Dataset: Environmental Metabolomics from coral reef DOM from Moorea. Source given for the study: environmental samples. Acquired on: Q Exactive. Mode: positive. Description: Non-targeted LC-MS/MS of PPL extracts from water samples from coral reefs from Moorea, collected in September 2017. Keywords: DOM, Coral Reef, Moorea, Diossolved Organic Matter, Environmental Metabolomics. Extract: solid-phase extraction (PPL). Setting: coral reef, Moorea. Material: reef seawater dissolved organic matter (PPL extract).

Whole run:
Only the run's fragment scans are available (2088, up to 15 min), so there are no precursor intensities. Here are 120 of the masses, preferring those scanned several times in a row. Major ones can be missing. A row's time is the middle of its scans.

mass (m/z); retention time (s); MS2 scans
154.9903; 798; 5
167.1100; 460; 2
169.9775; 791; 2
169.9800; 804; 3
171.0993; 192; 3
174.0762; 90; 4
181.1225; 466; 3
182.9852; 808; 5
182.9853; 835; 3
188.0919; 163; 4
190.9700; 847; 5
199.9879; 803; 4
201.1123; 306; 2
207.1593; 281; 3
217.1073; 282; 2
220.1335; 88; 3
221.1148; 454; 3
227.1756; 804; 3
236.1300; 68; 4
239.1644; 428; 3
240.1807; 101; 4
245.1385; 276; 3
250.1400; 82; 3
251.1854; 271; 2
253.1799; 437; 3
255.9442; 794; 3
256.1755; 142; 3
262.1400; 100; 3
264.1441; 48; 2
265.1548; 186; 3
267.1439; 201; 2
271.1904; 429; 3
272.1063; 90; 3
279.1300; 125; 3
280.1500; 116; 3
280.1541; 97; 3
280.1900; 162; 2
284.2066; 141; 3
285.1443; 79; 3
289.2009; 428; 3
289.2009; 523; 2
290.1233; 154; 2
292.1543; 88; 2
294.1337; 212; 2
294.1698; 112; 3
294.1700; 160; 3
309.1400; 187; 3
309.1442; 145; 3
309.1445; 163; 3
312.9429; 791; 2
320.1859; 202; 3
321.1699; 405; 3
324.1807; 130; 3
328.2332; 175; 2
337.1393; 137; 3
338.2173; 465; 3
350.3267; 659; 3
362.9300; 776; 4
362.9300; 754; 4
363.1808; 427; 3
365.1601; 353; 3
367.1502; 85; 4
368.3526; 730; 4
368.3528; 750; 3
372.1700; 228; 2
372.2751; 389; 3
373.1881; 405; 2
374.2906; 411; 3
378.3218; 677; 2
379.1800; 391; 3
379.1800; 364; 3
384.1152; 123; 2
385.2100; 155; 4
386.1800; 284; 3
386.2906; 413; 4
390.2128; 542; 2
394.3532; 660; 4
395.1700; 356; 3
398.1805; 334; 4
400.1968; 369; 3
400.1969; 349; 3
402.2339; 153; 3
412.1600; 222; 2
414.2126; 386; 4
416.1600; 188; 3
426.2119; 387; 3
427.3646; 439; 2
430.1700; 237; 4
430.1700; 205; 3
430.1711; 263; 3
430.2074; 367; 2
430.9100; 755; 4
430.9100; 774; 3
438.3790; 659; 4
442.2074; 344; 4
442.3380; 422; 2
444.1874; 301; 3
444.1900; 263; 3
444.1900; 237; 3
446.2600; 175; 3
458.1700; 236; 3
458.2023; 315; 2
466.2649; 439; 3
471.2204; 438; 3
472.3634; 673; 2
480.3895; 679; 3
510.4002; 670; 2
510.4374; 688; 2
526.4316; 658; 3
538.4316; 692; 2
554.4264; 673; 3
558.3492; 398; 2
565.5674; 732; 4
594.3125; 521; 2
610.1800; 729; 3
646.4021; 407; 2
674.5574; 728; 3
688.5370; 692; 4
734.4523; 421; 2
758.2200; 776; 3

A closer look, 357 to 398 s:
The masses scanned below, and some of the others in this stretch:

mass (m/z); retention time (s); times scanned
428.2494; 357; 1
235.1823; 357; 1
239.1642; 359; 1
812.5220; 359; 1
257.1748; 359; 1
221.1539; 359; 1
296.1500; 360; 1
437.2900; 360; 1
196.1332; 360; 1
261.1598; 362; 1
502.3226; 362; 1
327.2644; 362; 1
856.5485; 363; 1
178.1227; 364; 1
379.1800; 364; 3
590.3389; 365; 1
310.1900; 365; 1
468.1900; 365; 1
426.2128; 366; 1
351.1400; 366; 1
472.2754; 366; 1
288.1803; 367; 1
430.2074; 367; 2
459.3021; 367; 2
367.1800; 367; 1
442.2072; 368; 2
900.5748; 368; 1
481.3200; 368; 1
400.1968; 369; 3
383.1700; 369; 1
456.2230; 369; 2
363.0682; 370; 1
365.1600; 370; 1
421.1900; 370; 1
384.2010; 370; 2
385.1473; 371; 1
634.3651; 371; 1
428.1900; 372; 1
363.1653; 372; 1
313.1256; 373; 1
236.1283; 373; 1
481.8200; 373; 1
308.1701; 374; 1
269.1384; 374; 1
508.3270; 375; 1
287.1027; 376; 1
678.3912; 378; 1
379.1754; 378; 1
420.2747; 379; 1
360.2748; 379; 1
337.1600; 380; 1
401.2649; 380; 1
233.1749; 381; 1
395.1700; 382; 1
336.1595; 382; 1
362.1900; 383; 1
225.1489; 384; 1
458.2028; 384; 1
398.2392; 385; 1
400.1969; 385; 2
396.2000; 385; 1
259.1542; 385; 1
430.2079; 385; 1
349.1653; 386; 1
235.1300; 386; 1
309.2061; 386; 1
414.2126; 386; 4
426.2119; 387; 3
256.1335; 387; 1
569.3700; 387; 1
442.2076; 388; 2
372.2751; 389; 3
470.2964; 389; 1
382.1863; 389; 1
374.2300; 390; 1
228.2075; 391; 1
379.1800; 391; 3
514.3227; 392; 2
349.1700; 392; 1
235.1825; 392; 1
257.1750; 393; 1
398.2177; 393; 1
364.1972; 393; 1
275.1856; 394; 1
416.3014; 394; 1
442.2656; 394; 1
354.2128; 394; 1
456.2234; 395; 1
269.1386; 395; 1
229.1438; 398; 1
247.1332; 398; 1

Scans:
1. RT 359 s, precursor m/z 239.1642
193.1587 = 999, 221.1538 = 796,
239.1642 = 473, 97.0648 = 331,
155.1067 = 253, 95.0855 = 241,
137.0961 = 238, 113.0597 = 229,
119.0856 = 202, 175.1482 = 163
Composition C14H23O3+; not identified further. Estimated probability 1.00.
Annotated peaks:
- 95.0855 C7H11+ (C7H12O3 lost)
- 97.0648 C6H9O+ (C8H14O2 lost)
- 113.0597 C6H9O2+ (C8H14O lost)
- 119.0856 C9H11+ (C5H12O3 lost)
- 137.0961 C9H13O+ (C5H10O2 lost)
- 155.1067 C9H15O2+ (C5H8O lost)
- 175.1482 C13H19+ (CH2O2 + H2O lost)
- 193.1587 C13H21O+ (CH2O2 lost)
- 221.1538 C14H21O2+ (H2O lost)
- 239.1642 C14H23O3+ precursor

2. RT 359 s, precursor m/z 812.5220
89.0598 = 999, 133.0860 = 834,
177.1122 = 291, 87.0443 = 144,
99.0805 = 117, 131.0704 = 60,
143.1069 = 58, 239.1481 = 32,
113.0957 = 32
Ion C36H78NO18+, likely [M+NH4]+ of C36H74O18; structure open. Estimated probability 0.91. Likely class: Organooxygen compounds.
Annotated peaks:
- 87.0443 C4H7O2+
- 89.0598 C4H9O2+
- 99.0805 C6H11O+
- 131.0704 C6H11O3+
- 133.0860 C6H13O3+
- 143.1069 C8H15O2+
- 177.1122 C8H17O4+

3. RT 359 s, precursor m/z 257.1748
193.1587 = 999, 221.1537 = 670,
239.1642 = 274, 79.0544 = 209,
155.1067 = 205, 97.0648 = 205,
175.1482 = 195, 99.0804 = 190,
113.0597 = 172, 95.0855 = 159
Composition C14H25O4+; not identified further. Estimated probability 1.00.
Annotated peaks:
- 79.0544 C6H7+ (C8H18O4 lost)
- 95.0855 C7H11+ (C7H14O4 lost)
- 97.0648 C6H9O+ (C8H16O3 lost)
- 99.0804 C6H11O+ (C8H14O3 lost)
- 113.0597 C6H9O2+ (C8H16O2 lost)
- 155.1067 C9H15O2+ (C5H10O2 lost)
- 175.1482 C13H19+
- 193.1587 C13H21O+ (CH2O2 + H2O lost)
- 221.1537 C14H21O2+ (2 H2O lost)
- 239.1642 C14H23O3+ (H2O lost)

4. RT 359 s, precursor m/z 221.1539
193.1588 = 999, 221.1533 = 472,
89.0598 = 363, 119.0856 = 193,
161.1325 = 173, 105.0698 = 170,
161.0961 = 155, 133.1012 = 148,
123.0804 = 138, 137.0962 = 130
Composition C14H21O2+; not identified further. Estimated probability 1.00.
Annotated peaks:
- 105.0698 C8H9+ (C6H12O2 lost)
- 119.0856 C9H11+ (C5H10O2 lost)
- 123.0804 C8H11O+ (C6H10O lost)
- 133.1012 C10H13+ (C4H8O2 lost)
- 137.0962 C9H13O+ (C5H8O lost)
- 161.0961 C11H13O+ (C3H8O lost)
- 161.1325 C12H17+ (C2H4O2 lost)
- 193.1588 C13H21O+ (CO lost)
- 221.1533 C14H21O2+ precursor

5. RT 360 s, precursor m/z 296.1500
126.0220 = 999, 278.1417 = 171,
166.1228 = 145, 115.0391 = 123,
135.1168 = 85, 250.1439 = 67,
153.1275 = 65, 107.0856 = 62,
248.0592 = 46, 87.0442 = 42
By mass alone: 166.1228 C10H16NO+, 153.1275 C10H17O+, 135.1168 C10H15+, 115.0391 C5H7O3+, 107.0856 C8H11+.

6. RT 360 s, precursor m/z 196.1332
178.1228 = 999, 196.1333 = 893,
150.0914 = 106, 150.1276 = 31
Composition C11H18NO2+; not identified further. Estimated probability 1.00.
Annotated peaks:
- 150.0914 C9H12NO+ (C2H6O lost)
- 178.1228 C11H16NO+ (H2O lost)
- 196.1333 C11H18NO2+ precursor

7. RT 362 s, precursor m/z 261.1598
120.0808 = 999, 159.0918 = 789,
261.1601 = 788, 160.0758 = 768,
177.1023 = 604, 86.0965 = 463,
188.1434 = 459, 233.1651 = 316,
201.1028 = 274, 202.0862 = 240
Composition C15H21N2O2+; not identified further. Estimated probability 1.00. Likely class: Indoles and derivatives.
Annotated peaks:
- 86.0965 C5H12N+ (C10H9NO2 lost)
- 120.0808 C8H10N+ (C7H11NO2 lost)
- 159.0918 C10H11N2+ (C5H10O2 lost)
- 160.0758 C10H10NO+ (C5H11NO lost)
- 177.1023 C10H13N2O+ (C5H8O lost)
- 188.1434 C13H18N+ (C2H3NO2 lost)
- 201.1028 C12H13N2O+ (C3H8O lost)
- 202.0862 C12H12NO2+ (C3H9N lost)
- 233.1651 C14H21N2O+ (CO lost)
- 261.1601 C15H21N2O2+ precursor

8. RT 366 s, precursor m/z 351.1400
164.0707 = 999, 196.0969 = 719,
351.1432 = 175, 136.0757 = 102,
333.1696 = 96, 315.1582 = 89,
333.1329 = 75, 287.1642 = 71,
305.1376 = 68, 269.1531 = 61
Likely calcium adduct ion: CaC18H28O2Cl+. Estimated probability 0.51.

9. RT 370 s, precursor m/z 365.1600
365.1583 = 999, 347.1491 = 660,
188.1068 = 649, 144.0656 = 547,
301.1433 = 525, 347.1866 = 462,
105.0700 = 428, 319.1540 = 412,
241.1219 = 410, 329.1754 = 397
Ion C19H25O7+, likely [M+H]+ of C19H24O7; structure open. Estimated probability 0.86.
Annotated peaks:
- 105.0700 C8H9+
- 241.1219 C16H17O2+ (C3H8O5 lost)
- 301.1433 C18H21O4+ (CH2O2 + H2O lost)
- 319.1540 C18H23O5+ (CH2O2 lost)
- 347.1491 C19H23O6+ (H2O lost)
- 365.1583 C19H25O7+ precursor

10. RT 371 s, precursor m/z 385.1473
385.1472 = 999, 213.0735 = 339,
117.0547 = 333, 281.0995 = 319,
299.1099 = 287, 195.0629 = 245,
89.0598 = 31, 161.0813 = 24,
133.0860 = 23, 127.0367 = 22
Tentatively CC(O)CC(=O)OC(C)CC(=O)OC(C)CC(=O)OC(C)CC(=O)O (C16H26O9, [M+Na]+). Estimated probability 0.56.
Annotated peaks:
- 89.0598 C4H9O2+
- 117.0547 C5H9O3+
- 127.0367 C4H8NaO3+
- 133.0860 C6H13O3+
- 161.0813 C7H13O4+
- 195.0629 C8H12NaO4+ (C8H14O5 lost)
- 213.0735 C8H14NaO5+ (C8H12O4 lost)
- 281.0995 C12H18NaO6+ (C4H8O3 lost)
- 299.1099 C12H20NaO7+ (C4H6O2 lost)
- 385.1472 C16H26NaO9+ precursor
Possible structures for C16H26O9 [M+Na]+ (probability):
- CC(O)CC(=O)OC(C)CC(=O)OC(C)CC(=O)OC(C)CC(=O)O, p=0.56
- other, p=0.44

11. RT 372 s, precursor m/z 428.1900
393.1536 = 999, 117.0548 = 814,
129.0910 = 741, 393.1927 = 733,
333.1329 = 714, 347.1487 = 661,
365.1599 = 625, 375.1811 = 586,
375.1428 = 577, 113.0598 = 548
Ion C20H30NO9+, likely [M+NH4]+ of C20H26O9; structure open. Estimated probability 0.81.
Annotated peaks:
- 113.0598 C6H9O2+
- 117.0548 C5H9O3+
- 129.0910 C7H13O2+
- 333.1329 C18H21O6+
- 347.1487 C19H23O6+
- 365.1599 C19H25O7+ (CH5NO2 lost)
- 393.1536 C20H25O8+ (H2O + NH3 lost)

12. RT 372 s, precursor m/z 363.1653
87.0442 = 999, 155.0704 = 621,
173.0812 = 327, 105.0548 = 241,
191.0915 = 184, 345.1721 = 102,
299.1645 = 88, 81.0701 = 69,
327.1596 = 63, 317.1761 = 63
Appears at about the same time as scan 10, and together they fit one molecule, C16H26O9, as [M+Na]+ there and [M+H]+ here. Tentatively CC(O)CC(=O)OC(C)CC(=O)OC(C)CC(=O)OC(C)CC(=O)O (C16H26O9, [M+H]+). Estimated probability 0.50. Likely class: Carboxylic acids and derivatives.
Annotated peaks:
- 81.0701 C6H9+
- 87.0442 C4H7O2+
- 105.0548 C4H9O3+
- 155.0704 C8H11O3+
- 173.0812 C8H13O4+ (C8H14O5 lost)
- 191.0915 C8H15O5+ (C8H12O4 lost)
Possible structures for C16H26O9 [M+H]+ (probability):
- CC(O)CC(=O)OC(C)CC(=O)OC(C)CC(=O)OC(C)CC(=O)O, p=0.50
- other, p=0.50

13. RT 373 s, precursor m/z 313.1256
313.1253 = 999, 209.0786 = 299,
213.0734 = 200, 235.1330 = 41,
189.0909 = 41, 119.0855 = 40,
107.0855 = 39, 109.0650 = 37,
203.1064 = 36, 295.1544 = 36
Ion C13H22NaO7+, likely [M+Na]+ of C13H22O7; structure open. This scan alone may not settle the call. Estimated probability 0.85.
Annotated peaks:
- 107.0855 C8H11+
- 109.0650 C7H9O+
- 119.0855 C9H11+
- 189.0909 C12H13O2+
- 209.0786 C9H14NaO4+ (C4H8O3 lost)
- 213.0734 C8H14NaO5+ (C5H8O2 lost)
- 313.1253 C13H22NaO7+ precursor
Possible structures for C13H22O7 [M+Na]+ (probability):
- COC(=O)CC(C)OC(=O)CC(C)OC(=O)CC(C)O, p=0.10
- other, p=0.90

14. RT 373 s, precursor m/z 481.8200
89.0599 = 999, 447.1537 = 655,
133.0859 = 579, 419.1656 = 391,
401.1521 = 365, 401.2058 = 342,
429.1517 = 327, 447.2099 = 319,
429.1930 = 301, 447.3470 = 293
By mass alone: 133.0859 C6H13O3+, 89.0599 C4H9O2+.

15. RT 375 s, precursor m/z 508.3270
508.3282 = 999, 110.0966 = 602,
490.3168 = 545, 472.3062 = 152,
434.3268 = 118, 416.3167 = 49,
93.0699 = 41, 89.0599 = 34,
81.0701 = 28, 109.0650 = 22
Composition C28H46NO7+; not identified further. Estimated probability 1.00.
Annotated peaks:
- 81.0701 C6H9+
- 93.0699 C7H9+
- 110.0966 C7H12N+
- 416.3167 C26H42NO3+ (C2H4O4 lost)
- 434.3268 C26H44NO4+ (C2H2O3 lost)
- 472.3062 C28H42NO5+ (2 H2O lost)
- 490.3168 C28H44NO6+ (H2O lost)
- 508.3282 C28H46NO7+ precursor

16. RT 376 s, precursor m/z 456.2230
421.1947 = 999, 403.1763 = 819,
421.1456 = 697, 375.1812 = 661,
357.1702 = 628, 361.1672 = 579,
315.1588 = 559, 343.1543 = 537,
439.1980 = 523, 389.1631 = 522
Composition C22H34NO9+; not identified further. Estimated probability 0.98.
Annotated peaks:
- 315.1588 C19H23O4+
- 343.1543 C20H23O5+
- 357.1702 C21H25O5+
- 375.1812 C21H27O6+
- 403.1763 C22H27O7+ (2 H2O + NH3 lost)
- 439.1980 C22H31O9+ (NH3 lost)

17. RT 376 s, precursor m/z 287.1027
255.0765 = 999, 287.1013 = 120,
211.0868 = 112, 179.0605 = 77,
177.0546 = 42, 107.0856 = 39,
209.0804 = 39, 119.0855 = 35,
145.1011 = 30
Ion C15H15N2O4+, likely [M+H]+ of C15H14N2O4; structure open. Estimated probability 0.85. Likely class: Harmala alkaloids.
Annotated peaks:
- 177.0546 C10H9O3+ (C5H6N2O lost)
- 179.0605 C12H7N2+ (C3H8O4 lost)
- 211.0868 C13H11N2O+ (C2H4O3 lost)
- 255.0765 C14H11N2O3+ (CH4O lost)
- 287.1013 C15H15N2O4+ precursor
Possible structures for C15H14N2O4 [M+H]+ (probability):
- COC(OC)c1nc(C(=O)O)cc2c1[nH]c1ccccc12 (in silico), p=0.19
- other, p=0.81

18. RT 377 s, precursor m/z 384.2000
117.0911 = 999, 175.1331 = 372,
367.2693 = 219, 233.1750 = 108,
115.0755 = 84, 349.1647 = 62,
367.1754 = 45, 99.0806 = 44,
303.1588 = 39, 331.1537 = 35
Ion C19H30NO7+, likely [M+NH4]+ of C19H26O7; structure open. Estimated probability 0.90.
Annotated peaks:
- 99.0806 C6H11O+
- 115.0755 C6H11O2+
- 117.0911 C6H13O2+
- 175.1331 C9H19O3+
- 233.1750 C12H25O4+ (C7H5NO3 lost)
- 349.1647 C19H25O6+ (H2O + NH3 lost)
- 367.1754 C19H27O7+ (NH3 lost)

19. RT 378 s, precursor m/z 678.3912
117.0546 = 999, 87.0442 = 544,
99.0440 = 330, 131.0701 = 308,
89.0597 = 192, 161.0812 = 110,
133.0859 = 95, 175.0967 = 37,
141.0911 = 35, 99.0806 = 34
Tentatively COC(=O)CCOCCOCCOCCOCCOCCOCCOCCOCCOCCOCCOCCOCC(=O)OC or a related isomer (C29H56O16, [M+NH4]+). Estimated probability 0.50. Likely class: Carboxylic acids and derivatives.
Annotated peaks:
- 87.0442 C4H7O2+
- 89.0597 C4H9O2+
- 99.0440 C5H7O2+
- 117.0546 C5H9O3+
- 131.0701 C6H11O3+
- 133.0859 C6H13O3+
- 161.0812 C7H13O4+
Possible structures for C29H56O16 [M+NH4]+ (probability):
- COC(=O)CCOCCOCCOCCOCCOCCOCCOCCOCCOCCOCCOCCOCC(=O)OC, p=0.37
- COC(=O)CCOCCOCCOCCOCCOCCOCCOCCOCCOCCOCCOCCOCCC(=O)O, p=0.25
- CC(=O)OCCOCCOCCOCCOCCOCCOCCOCCOCCOCCOCCOCCOCCC(=O)O, p=0.07
- COC(=O)COCCOCCOCCOCCOCCOCCOCCOCCOCCOCCOCCOCCOC(C)=O, p=0.04
- other, p=0.27

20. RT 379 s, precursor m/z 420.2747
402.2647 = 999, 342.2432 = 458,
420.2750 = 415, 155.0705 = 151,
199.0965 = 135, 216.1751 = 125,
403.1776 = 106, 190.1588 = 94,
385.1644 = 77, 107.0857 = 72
Ion C24H38NO5+, likely [M+H]+ of C24H37NO5; structure open. Estimated probability 0.98.
Annotated peaks:
- 107.0857 C8H11+
- 155.0705 C8H11O3+
- 190.1588 C13H20N+
- 199.0965 C10H15O4+
- 216.1751 C15H22N+
- 342.2432 C22H32NO2+ (C2H6O3 lost)
- 402.2647 C24H36NO4+ (H2O lost)
- 420.2750 C24H38NO5+ precursor

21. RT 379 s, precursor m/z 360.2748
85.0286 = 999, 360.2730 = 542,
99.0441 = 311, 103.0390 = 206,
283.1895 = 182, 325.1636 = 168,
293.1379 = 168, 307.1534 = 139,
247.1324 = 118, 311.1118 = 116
Composition C19H38NO5+; not identified further. Estimated probability 0.98. Likely class: Fatty Acyls.
Annotated peaks:
- 85.0286 C4H5O2+
- 99.0441 C5H7O2+
- 103.0390 C4H7O3+
- 360.2730 C19H38NO5+ precursor

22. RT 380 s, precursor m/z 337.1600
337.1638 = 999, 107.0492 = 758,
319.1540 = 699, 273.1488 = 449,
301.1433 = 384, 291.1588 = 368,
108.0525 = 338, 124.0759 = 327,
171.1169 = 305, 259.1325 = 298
By mass alone: 171.1169 C13H15+, 124.0759 C7H10NO+, 107.0492 C7H7O+.

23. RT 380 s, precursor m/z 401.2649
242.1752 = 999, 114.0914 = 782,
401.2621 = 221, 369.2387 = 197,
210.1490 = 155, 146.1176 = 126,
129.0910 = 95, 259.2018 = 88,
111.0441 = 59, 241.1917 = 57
Tentatively COC(=O)CCCCCNC(=O)CCCCC(=O)NCCCCCC(=O)OC or a related isomer (C20H36N2O6, [M+H]+). Estimated probability 0.52. Likely class: Fatty Acyls.
Annotated peaks:
- 111.0441 C6H7O2+
- 114.0914 C6H12NO+
- 129.0910 C7H13O2+
- 146.1176 C7H16NO2+
- 210.1490 C12H20NO2+ (C8H17NO4 lost)
- 241.1917 C13H25N2O2+ (C7H12O4 lost)
- 242.1752 C13H24NO3+ (C7H13NO3 lost)
- 259.2018 C13H27N2O3+ (C7H10O3 lost)
- 369.2387 C19H33N2O5+ (CH4O lost)
- 401.2621 C20H37N2O6+ precursor

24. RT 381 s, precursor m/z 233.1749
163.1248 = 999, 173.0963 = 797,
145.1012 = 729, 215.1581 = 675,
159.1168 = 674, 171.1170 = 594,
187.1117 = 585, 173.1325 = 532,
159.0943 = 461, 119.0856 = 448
Not annotated.

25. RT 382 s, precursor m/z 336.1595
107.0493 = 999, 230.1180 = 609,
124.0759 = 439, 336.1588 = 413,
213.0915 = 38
Tentatively 2-[[bis[(2-hydroxyphenyl)methyl]amino]methyl]phenol, Oc1ccccc1CN(Cc1ccccc1O)Cc1ccccc1O or a related isomer (C21H21NO3, [M+H]+). Estimated probability 0.51.
Annotated peaks:
- 107.0493 C7H7O+
- 124.0759 C7H10NO+
- 230.1180 C14H16NO2+ (C7H6O lost)
- 336.1588 C21H22NO3+ precursor
Possible structures for C21H21NO3 [M+H]+ (probability):
- 2-[[bis[(2-hydroxyphenyl)methyl]amino]methyl]phenol, Oc1ccccc1CN(Cc1ccccc1O)Cc1ccccc1O, p=0.29
- other, p=0.71

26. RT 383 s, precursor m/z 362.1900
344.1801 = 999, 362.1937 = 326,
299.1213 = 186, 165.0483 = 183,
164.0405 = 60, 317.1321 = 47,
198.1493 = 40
Ion formula probably C19H28N3O2S+. Estimated probability 0.52.
Annotated peaks:
- 165.0483 C8H9N2S+ (C11H19NO2 lost)
- 299.1213 C17H19N2OS+
- 317.1321 C17H21N2O2S+ (C2H7N lost)
- 344.1801 C19H26N3OS+ (H2O lost)
- 362.1937 C19H28N3O2S+ precursor

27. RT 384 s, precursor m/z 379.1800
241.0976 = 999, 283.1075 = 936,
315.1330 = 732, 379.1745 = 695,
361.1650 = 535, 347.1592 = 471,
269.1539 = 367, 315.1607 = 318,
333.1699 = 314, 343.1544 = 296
Unknown.

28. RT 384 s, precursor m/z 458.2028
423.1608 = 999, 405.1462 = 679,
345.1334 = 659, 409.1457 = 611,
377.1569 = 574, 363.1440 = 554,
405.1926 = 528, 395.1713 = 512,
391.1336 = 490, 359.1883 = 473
Composition C21H32NO10+; not identified further. Estimated probability 0.99.
Annotated peaks:
- 345.1334 C19H21O6+
- 363.1440 C19H23O7+
- 395.1713 C20H27O8+ (CH5NO2 lost)

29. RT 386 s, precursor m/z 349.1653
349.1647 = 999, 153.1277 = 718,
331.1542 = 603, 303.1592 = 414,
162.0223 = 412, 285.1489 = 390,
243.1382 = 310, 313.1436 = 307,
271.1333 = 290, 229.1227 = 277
Composition C19H25O6+; not identified further. Estimated probability 0.98.
Annotated peaks:
- 153.1277 C10H17O+ (C9H8O5 lost)
- 229.1227 C15H17O2+ (C4H8O4 lost)
- 243.1382 C16H19O2+ (C3H6O4 lost)
- 271.1333 C17H19O3+ (C2H6O3 lost)
- 285.1489 C18H21O3+ (CH2O2 + H2O lost)
- 303.1592 C18H23O4+ (CH2O2 lost)
- 313.1436 C19H21O4+ (2 H2O lost)
- 331.1542 C19H23O5+ (H2O lost)
- 349.1647 C19H25O6+ precursor

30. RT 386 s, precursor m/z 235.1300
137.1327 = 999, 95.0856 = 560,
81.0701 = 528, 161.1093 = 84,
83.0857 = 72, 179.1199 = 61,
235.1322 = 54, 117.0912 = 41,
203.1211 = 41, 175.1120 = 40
Ion formula probably C12H20NaO3+. The call may need more than this one scan. Estimated probability 0.60.
Annotated peaks:
- 81.0701 C6H9+ (C6H11NaO3 lost)
- 83.0857 C6H11+ (C6H9NaO3 lost)
- 95.0856 C7H11+ (C5H9NaO3 lost)
- 117.0912 C6H13O2+ (C6H7NaO lost)
- 137.1327 C10H17+ (C2H3NaO3 lost)
- 235.1322 C12H20NaO3+ precursor

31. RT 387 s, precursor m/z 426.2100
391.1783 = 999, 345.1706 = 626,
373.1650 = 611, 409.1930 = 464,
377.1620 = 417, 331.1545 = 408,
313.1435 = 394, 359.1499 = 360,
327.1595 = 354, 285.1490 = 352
No annotation.

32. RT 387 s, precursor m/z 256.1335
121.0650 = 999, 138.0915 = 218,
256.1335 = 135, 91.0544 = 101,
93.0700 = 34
Tentatively N-[2-(4-hydroxyphenyl)ethyl]-2-phenylacetamide, O=C(Cc1ccccc1)NCCc1ccc(O)cc1 (C16H17NO2, [M+H]+). Estimated probability 0.68.
Annotated peaks:
- 91.0544 C7H7+ (C9H11NO2 lost)
- 121.0650 C8H9O+ (C8H9NO lost)
- 138.0915 C8H12NO+ (C8H6O lost)
- 256.1335 C16H18NO2+ precursor
Possible structures for C16H17NO2 [M+H]+ (probability):
- N-[2-(4-hydroxyphenyl)ethyl]-2-phenylacetamide, O=C(Cc1ccccc1)NCCc1ccc(O)cc1, p=0.68
- other, p=0.32

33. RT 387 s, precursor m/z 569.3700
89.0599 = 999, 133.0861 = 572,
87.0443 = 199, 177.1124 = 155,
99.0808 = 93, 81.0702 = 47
By mass alone: 133.0861 C6H13O3+, 99.0808 C6H11O+, 89.0599 C4H9O2+, 87.0443 C4H7O2+. Ranked ion formulas (unconfirmed): C31H53O9+ 0.34.

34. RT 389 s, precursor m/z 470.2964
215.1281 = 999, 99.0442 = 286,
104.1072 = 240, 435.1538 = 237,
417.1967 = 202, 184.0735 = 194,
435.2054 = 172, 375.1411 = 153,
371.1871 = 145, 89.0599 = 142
Composition C21H44NO10+; not identified further. This scan alone may not settle the call. Much of the strong signal is not assigned to this ion.

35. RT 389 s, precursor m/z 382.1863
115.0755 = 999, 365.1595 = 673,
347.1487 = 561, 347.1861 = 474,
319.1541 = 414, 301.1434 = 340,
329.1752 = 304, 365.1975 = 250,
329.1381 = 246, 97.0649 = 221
Composition C19H28NO7+; not identified further. Estimated probability 0.99.
Annotated peaks:
- 97.0649 C6H9O+
- 115.0755 C6H11O2+
- 301.1434 C18H21O4+
- 319.1541 C18H23O5+ (CH5NO2 lost)
- 329.1381 C19H21O5+ (2 H2O + NH3 lost)
- 347.1487 C19H23O6+ (H2O + NH3 lost)
- 365.1595 C19H25O7+ (NH3 lost)

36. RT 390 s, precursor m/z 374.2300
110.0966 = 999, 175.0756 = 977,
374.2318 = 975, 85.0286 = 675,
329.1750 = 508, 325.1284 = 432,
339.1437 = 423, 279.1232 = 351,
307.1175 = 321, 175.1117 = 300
By mass alone: 110.0966 C7H12N+, 85.0286 C4H5O2+.

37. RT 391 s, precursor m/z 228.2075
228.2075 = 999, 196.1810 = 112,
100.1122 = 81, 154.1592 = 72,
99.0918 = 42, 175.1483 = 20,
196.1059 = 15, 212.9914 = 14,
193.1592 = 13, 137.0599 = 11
Ion formula probably C12H26N3O+. Estimated probability 0.51.
Annotated peaks:
- 99.0918 C5H11N2+ (C7H15NO lost)
- 100.1122 C6H14N+ (C6H12N2O lost)
- 154.1592 C10H20N+ (C2H6N2O lost)
- 196.1810 C11H22N3+ (CH4O lost)
- 228.2075 C12H26N3O+ precursor

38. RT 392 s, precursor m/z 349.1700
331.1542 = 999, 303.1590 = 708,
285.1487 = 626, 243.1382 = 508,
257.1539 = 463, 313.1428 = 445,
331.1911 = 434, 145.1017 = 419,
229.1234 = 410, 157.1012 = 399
Likely calcium adduct ion: CaC15H32NO3Cl+. Estimated probability 0.51.

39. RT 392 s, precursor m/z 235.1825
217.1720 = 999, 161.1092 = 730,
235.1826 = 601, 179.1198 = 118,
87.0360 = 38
Ion C12H28O2P+, likely [M+H]+ of C12H27O2P; structure open. Estimated probability 0.82.
Annotated peaks:
- 179.1198 C8H20O2P+ (C4H8 lost)
- 235.1826 C12H28O2P+ precursor

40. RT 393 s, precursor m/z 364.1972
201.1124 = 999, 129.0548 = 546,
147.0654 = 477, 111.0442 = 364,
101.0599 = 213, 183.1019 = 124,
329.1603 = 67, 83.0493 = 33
Tentatively 6-[4-(5-carboxypentanoyloxy)butoxy]-6-oxohexanoic acid, O=C(O)CCCCC(=O)OCCCCOC(=O)CCCCC(=O)O (C16H26O8, [M+NH4]+). Estimated probability 0.63. Likely class: Carboxylic acids and derivatives.
Annotated peaks:
- 101.0599 C5H9O2+
- 111.0442 C6H7O2+
- 129.0548 C6H9O3+
- 147.0654 C6H11O4+
- 183.1019 C10H15O3+ (C6H15NO5 lost)
- 201.1124 C10H17O4+ (C6H13NO4 lost)
- 329.1603 C16H25O7+ (H2O + NH3 lost)
Possible structures for C16H26O8 [M+NH4]+ (probability):
- 6-[4-(5-carboxypentanoyloxy)butoxy]-6-oxohexanoic acid, O=C(O)CCCCC(=O)OCCCCOC(=O)CCCCC(=O)O, p=0.63
- 6-[3-(5-carboxypentanoyloxy)butoxy]-6-oxohexanoic acid, CC(CCOC(=O)CCCCC(=O)O)OC(=O)CCCCC(=O)O, p=0.15
- other, p=0.22

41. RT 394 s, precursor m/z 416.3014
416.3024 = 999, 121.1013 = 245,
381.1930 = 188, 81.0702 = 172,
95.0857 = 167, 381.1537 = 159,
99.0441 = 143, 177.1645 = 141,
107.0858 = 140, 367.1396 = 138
Ion formula probably C22H42NO6+. This scan alone may not settle the call.

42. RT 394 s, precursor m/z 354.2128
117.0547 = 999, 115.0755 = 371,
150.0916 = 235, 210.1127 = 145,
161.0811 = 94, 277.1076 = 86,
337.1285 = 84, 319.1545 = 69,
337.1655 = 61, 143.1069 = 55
Composition C15H32NO8+; not identified further. Estimated probability 0.91.
Annotated peaks:
- 115.0755 C6H11O2+
- 117.0547 C5H9O3+
- 143.1069 C8H15O2+
- 150.0916 C9H12NO+
- 161.0811 C7H13O4+ (C8H19NO4 lost)

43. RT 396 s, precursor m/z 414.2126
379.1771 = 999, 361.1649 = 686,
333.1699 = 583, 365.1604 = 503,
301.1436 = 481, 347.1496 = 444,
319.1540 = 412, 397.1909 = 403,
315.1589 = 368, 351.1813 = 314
Ion C20H32NO8+, likely [M+NH4]+ of C20H28O8; structure open. Estimated probability 0.96.
Annotated peaks:
- 301.1436 C18H21O4+
- 315.1589 C19H23O4+
- 319.1540 C18H23O5+
- 333.1699 C19H25O5+
- 347.1496 C19H23O6+
- 351.1813 C19H27O6+ (CH5NO2 lost)
- 361.1649 C20H25O6+ (2 H2O + NH3 lost)
- 365.1604 C19H25O7+

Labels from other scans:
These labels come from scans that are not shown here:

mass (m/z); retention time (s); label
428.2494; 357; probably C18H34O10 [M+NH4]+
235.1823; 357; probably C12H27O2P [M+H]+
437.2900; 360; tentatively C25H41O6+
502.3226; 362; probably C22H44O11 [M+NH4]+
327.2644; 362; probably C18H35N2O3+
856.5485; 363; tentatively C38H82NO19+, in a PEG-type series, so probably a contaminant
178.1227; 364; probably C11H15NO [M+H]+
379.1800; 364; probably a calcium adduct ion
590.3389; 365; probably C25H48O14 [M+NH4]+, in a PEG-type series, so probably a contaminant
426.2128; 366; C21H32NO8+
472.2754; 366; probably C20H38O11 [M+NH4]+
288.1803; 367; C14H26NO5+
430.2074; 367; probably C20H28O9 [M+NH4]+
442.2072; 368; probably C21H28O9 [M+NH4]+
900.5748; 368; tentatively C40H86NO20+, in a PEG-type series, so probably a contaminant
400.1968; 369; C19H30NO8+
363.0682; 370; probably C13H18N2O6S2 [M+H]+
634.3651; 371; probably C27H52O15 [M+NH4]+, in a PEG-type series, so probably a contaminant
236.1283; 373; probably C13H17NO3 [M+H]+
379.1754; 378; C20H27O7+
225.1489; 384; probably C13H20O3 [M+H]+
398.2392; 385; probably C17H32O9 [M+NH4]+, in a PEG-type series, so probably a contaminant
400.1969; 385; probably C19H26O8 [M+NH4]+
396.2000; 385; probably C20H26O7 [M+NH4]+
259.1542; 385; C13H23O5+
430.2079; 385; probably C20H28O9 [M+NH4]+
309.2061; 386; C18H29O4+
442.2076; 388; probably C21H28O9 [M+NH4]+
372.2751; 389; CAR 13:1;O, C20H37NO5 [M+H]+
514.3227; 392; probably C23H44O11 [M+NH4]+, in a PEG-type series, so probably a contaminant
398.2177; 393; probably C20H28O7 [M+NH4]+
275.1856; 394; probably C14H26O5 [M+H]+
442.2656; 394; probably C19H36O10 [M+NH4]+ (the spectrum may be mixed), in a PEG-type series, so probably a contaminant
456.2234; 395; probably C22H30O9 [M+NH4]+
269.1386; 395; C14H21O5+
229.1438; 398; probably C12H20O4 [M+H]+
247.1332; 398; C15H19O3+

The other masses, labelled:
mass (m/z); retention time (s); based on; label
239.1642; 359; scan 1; C14H23O3+
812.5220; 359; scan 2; probably C36H74O18 [M+NH4]+, in a PEG-type series, so probably a contaminant
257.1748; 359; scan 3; C14H25O4+
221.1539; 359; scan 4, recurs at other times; C14H21O2+ (perhaps background, or a peak's tail)
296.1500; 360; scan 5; unlabelled
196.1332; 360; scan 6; C11H18NO2+
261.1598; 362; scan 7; C15H21N2O2+
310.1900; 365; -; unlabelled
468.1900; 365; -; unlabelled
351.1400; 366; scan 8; probably a calcium adduct ion
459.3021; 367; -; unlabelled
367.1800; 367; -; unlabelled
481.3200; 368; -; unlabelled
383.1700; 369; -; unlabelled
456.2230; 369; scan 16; C22H34NO9+
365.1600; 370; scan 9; probably C19H24O7 [M+H]+
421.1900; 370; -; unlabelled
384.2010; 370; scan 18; probably C19H26O7 [M+NH4]+
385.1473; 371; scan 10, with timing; probably [M+Na]+ of the molecule that gives 363.1653 (C16H26O9)
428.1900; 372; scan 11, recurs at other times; probably C20H26O9 [M+NH4]+ (perhaps background, or a peak's tail)
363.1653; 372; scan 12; tentatively CC(O)CC(=O)OC(C)CC(=O)OC(C)CC(=O)OC(C)CC(=O)O, C16H26O9 [M+H]+
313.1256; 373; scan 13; probably C13H22O7 [M+Na]+
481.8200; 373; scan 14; unlabelled
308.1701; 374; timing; probably [M+NH4]+ of the molecule that gives 313.1256 (C13H22O7)
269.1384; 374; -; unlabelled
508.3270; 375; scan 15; C28H46NO7+
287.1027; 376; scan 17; probably C15H14N2O4 [M+H]+
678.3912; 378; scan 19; tentatively COC(=O)CCOCCOCCOCCOCCOCCOCCOCCOCCOCCOCCOCCOCC(=O)OC or an isomer, C29H56O16 [M+NH4]+, usually a lab contaminant
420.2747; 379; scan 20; probably C24H37NO5 [M+H]+
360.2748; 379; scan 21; C19H38NO5+
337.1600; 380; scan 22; unlabelled
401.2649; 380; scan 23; tentatively COC(=O)CCCCCNC(=O)CCCCC(=O)NCCCCCC(=O)OC or an isomer, C20H36N2O6 [M+H]+, usually a lab contaminant
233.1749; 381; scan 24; unlabelled
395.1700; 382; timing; probably [M+H-H2O]+ of the molecule that gives 430.2079 (C20H28O9)
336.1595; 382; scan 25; tentatively 2-[[bis[(2-hydroxyphenyl)methyl]amino]methyl]phenol or an isomer, C21H21NO3 [M+H]+
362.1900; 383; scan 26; tentatively C19H28N3O2S+
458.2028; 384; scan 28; C21H32NO10+
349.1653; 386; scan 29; C19H25O6+
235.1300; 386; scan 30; tentatively C12H20NaO3+
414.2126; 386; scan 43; probably C20H28O8 [M+NH4]+
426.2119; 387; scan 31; unlabelled
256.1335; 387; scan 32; tentatively N-[2-(4-hydroxyphenyl)ethyl]-2-phenylacetamide, C16H17NO2 [M+H]+
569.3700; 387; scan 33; unlabelled
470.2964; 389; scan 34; probably C21H44NO10+ (the spectrum may be mixed), in a PEG-type series, so probably a contaminant
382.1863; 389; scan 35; C19H28NO7+
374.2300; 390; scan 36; unlabelled
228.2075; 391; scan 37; tentatively C12H26N3O+
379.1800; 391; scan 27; unlabelled
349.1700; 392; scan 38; probably a calcium adduct ion
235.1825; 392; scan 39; probably C12H27O2P [M+H]+
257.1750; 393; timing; probably [M+H-H2O]+ of the molecule that gives 275.1856 (C14H26O5)
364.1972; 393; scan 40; tentatively 6-[4-(5-carboxypentanoyloxy)butoxy]-6-oxohexanoic acid, C16H26O8 [M+NH4]+, usually a lab contaminant
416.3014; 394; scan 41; tentatively C22H42NO6+
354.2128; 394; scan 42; C15H32NO8+, in a PEG-type series, so probably a contaminant

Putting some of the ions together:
- At 372 s, 2 masses probably come from one molecule, tentatively CC(O)CC(=O)OC(C)CC(=O)OC(C)CC(=O)OC(C)CC(=O)O (C16H26O9): 363.1653 [M+H]+ and 385.1473 [M+Na]+.
- At 373 s, 2 masses probably come from one molecule, C13H22O7: 313.1256 [M+Na]+ and 308.1701 [M+NH4]+.
- At 385 s, 2 masses probably come from one molecule, C20H28O9: 430.2079 [M+NH4]+ and 395.1700 [M+H-H2O]+.
- At 394 s, 2 masses probably come from one molecule, C14H26O5: 275.1856 [M+H]+ and 257.1750 [M+H-H2O]+.